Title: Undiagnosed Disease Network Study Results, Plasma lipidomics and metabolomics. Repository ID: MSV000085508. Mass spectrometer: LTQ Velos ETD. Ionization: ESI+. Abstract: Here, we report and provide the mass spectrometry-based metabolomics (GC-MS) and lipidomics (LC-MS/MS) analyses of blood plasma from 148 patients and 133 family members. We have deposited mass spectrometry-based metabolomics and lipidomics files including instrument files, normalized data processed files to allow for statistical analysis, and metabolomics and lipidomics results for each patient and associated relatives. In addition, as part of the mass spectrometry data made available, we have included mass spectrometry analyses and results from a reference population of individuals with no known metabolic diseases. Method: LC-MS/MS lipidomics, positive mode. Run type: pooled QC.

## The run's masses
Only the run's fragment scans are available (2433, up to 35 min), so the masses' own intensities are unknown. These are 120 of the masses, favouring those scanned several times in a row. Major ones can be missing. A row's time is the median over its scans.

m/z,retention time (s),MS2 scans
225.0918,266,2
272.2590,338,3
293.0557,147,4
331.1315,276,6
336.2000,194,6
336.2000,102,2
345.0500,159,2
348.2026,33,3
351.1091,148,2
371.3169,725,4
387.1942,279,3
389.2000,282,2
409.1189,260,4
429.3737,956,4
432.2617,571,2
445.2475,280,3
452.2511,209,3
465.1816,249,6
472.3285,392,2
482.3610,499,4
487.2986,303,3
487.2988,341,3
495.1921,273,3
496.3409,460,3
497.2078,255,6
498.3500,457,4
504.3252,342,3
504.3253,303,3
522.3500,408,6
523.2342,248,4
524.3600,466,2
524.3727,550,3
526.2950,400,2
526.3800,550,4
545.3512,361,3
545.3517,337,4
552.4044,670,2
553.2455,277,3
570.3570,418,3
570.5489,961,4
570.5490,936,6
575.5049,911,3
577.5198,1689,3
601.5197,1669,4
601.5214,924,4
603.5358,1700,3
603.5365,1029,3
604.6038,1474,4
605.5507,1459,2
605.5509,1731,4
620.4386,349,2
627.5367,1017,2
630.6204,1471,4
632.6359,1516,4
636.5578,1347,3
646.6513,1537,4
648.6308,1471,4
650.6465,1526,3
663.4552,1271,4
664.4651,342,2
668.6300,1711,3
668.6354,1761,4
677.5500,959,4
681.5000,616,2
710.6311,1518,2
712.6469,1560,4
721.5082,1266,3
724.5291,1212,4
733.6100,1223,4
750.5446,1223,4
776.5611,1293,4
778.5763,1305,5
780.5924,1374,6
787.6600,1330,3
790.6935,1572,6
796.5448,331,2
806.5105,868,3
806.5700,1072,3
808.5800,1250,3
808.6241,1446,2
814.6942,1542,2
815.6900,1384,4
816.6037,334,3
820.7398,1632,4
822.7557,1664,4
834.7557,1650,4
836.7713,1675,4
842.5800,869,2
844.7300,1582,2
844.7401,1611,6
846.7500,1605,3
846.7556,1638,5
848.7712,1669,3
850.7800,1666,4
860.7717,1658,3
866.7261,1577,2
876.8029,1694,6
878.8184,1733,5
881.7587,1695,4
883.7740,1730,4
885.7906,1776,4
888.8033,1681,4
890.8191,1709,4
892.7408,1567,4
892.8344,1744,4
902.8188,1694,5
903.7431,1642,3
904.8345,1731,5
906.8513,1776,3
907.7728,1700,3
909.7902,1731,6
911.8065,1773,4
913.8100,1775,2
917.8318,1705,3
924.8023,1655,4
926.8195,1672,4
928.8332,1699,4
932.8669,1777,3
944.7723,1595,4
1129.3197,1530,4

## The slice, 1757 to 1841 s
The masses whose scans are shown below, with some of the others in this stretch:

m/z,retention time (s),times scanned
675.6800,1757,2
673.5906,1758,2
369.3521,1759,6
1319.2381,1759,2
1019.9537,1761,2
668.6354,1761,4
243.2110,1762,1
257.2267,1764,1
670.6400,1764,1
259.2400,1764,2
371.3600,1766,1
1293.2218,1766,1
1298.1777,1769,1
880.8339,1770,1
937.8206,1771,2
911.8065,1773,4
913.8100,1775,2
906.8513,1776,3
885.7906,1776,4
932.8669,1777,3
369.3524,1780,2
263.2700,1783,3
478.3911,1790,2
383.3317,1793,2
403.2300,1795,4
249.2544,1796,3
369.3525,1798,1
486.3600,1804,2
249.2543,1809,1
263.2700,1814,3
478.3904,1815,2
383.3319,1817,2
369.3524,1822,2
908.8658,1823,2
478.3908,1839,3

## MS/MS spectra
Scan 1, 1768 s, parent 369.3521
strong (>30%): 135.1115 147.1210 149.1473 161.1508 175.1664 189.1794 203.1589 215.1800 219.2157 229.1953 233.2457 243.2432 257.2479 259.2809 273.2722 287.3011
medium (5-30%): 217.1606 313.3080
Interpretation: Ion formula probably C27H45+. A better scan would help confirm this. Some main peaks are unassigned, so the spectrum may be mixed.

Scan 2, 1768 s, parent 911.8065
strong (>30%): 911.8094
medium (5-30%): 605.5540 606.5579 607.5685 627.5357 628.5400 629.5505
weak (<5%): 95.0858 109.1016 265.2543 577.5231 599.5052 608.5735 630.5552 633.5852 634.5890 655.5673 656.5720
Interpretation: Likely formula C57H108O6 ([M+Na]+, ion C57H108NaO6+).

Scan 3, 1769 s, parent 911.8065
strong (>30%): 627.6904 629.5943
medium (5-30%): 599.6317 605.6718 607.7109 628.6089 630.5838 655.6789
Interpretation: Ion formula C57H108NaO6+; adduct and structure open. A better scan would help confirm this.

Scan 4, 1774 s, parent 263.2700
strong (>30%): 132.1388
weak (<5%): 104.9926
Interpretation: Ion formula probably C14H35N2O2+.

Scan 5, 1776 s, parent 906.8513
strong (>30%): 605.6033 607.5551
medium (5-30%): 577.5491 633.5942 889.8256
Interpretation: Appears at about the same time as scan 2, and the two masses fit one molecule, C57H108O6, as [M+Na]+ there and [M+NH4]+ here. So this ion is probably C57H112NO6+.

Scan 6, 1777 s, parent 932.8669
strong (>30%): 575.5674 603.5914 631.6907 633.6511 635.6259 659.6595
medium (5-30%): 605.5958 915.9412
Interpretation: Ion formula C59H114NO6+; adduct and structure open. A better scan would help confirm this.

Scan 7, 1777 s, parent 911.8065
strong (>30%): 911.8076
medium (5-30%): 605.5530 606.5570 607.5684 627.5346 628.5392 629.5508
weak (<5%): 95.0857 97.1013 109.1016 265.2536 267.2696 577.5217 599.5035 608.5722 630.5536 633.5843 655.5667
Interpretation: Likely formula C57H108O6 ([M+Na]+, ion C57H108NaO6+). Likely class: Glycerolipids.

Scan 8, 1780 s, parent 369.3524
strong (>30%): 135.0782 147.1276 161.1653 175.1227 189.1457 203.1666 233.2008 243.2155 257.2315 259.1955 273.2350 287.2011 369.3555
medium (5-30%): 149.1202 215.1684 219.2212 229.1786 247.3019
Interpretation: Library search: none. Formula: undetermined. Low-mass fragments fit 161.1653 C8H21N2O+.

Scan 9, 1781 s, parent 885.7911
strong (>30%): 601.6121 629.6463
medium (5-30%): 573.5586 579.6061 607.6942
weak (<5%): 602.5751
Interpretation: Ion formula C55H106NaO6+; adduct and structure open. A better scan would help confirm this.

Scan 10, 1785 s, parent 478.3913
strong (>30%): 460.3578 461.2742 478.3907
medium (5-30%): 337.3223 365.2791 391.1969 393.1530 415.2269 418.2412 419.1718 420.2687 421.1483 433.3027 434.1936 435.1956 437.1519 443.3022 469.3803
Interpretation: Ion formula probably C29H52NO4+. A better scan would help confirm this.

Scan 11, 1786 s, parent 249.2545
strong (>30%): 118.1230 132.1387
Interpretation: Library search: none. Formula: undetermined. Low-mass fragments fit 132.1387 C7H18NO+, 118.1230 C6H16NO+.

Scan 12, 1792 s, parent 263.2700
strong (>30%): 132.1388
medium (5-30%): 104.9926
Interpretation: Ion formula probably C14H35N2O2+.

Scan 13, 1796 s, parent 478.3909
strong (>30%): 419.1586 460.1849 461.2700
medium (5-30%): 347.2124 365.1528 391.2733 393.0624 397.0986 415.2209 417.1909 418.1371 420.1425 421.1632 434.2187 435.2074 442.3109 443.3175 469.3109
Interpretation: Ion formula probably C29H52NO4+. A better scan would help confirm this.

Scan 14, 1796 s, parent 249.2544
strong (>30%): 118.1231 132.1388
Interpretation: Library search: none. Formula: undetermined. Low-mass fragments fit 132.1388 C7H18NO+, 118.1231 C6H16NO+.

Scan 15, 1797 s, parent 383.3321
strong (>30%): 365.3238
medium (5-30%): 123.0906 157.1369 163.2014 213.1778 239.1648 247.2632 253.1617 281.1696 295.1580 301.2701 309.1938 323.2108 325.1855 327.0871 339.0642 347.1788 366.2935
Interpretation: Ion formula probably C27H43O+. A better scan would help confirm this.

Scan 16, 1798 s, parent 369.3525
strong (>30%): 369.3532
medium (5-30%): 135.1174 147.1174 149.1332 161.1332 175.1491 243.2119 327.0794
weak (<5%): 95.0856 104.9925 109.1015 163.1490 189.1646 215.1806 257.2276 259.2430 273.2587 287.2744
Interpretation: [M+H-H2O]+ of C27H46O; best candidate, uncertain: Cholesterol, CC(C)CCCC(C)C1CCC2C3CC=C4CC(O)CCC4(C)C3CCC12C.
Ranked candidates for C27H46O [M+H-H2O]+:
0.60 Cholesterol, CC(C)CCCC(C)C1CCC2C3CC=C4CC(O)CCC4(C)C3CCC12C
0.40 none of these

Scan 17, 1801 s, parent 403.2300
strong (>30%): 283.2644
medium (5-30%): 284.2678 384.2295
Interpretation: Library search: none. Tentative formulas, best first: C24H35O3S+, score 0.09.

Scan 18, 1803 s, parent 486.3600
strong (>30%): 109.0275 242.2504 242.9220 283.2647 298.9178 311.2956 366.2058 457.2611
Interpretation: Ion formula probably C30H48NO4+.

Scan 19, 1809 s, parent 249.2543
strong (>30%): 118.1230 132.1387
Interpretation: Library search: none. Formula: undetermined. Low-mass fragments fit 132.1387 C7H18NO+, 118.1230 C6H16NO+.

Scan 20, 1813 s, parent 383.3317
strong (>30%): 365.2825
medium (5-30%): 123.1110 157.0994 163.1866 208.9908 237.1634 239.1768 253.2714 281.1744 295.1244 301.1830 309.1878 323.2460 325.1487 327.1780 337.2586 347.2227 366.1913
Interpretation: Ion formula probably C27H43O+. A better scan would help confirm this.

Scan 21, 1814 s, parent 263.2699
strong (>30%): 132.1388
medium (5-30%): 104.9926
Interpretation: Ion formula probably C14H35N2O2+.

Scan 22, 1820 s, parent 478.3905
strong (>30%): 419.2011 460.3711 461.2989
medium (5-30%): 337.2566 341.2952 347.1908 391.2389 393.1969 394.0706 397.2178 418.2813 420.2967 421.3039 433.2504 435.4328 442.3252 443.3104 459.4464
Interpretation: Ion formula probably C29H52NO4+. A better scan would help confirm this.

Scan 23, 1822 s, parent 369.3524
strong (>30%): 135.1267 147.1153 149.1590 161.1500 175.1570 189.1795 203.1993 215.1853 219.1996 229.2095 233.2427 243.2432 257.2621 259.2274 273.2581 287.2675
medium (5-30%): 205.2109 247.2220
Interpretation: Ion formula probably C27H45+. A better scan would help confirm this. Some main peaks are unassigned, so the spectrum may be mixed.

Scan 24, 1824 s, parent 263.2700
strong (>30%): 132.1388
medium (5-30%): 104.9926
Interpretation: Ion formula probably C14H35N2O2+.

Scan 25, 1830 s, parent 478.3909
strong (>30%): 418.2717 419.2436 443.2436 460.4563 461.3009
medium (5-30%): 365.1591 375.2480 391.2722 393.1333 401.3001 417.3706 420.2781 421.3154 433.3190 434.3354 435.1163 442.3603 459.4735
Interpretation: Ion formula probably C29H52NO4+. A better scan would help confirm this.

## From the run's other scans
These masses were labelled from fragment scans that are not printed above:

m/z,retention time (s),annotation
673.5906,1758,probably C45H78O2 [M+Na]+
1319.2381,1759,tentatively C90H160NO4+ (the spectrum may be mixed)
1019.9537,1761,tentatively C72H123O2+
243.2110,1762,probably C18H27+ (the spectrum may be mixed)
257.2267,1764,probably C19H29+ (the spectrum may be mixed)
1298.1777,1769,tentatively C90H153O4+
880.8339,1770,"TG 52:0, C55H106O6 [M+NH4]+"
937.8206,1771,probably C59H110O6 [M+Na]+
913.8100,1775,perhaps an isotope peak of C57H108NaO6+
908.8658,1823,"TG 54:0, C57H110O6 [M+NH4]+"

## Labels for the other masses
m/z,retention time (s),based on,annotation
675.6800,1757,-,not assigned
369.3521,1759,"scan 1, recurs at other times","tentatively C27H45+ (the spectrum may be mixed) (perhaps background, or a peak's tail)"
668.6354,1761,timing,probably [M+NH4]+ of the molecule that gives 673.5906 (C45H78O2)
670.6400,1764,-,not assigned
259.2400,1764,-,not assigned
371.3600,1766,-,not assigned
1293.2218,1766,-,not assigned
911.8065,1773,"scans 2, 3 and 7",probably C57H108O6 [M+Na]+
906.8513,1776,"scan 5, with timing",probably [M+NH4]+ of the molecule that gives 911.8065 (C57H108O6)
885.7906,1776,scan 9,probably C55H106NaO6+
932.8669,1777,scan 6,probably C59H114NO6+
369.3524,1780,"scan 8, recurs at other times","not assigned (perhaps background, or a peak's tail)"
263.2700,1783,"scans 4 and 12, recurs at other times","tentatively C14H35N2O2+ (perhaps background, or a peak's tail)"
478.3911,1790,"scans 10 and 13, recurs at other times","tentatively C29H52NO4+ (perhaps background, or a peak's tail)"
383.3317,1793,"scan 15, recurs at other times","tentatively C27H43O+ (perhaps background, or a peak's tail)"
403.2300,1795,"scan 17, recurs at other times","not assigned (perhaps background, or a peak's tail)"
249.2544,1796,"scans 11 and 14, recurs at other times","not assigned (perhaps background, or a peak's tail)"
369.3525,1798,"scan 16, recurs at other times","tentatively Cholesterol, C27H46O [M+H-H2O]+ (perhaps background, or a peak's tail)"
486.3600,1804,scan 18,tentatively C30H48NO4+
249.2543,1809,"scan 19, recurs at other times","not assigned (perhaps background, or a peak's tail)"
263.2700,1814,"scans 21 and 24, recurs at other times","tentatively C14H35N2O2+ (perhaps background, or a peak's tail)"
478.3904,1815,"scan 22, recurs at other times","tentatively C29H52NO4+ (perhaps background, or a peak's tail)"
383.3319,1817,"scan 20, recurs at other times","tentatively C27H43O+ (perhaps background, or a peak's tail)"
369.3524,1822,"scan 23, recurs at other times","tentatively C27H45+ (the spectrum may be mixed) (perhaps background, or a peak's tail)"
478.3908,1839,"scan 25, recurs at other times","tentatively C29H52NO4+ (perhaps background, or a peak's tail)"

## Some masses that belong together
- At 1758 s, 2 masses probably come from one molecule, C45H78O2: 673.5906 [M+Na]+ and 668.6354 [M+NH4]+.
- At 1773 s, 2 masses probably come from one molecule, C57H108O6: 911.8065 [M+Na]+ and 906.8513 [M+NH4]+.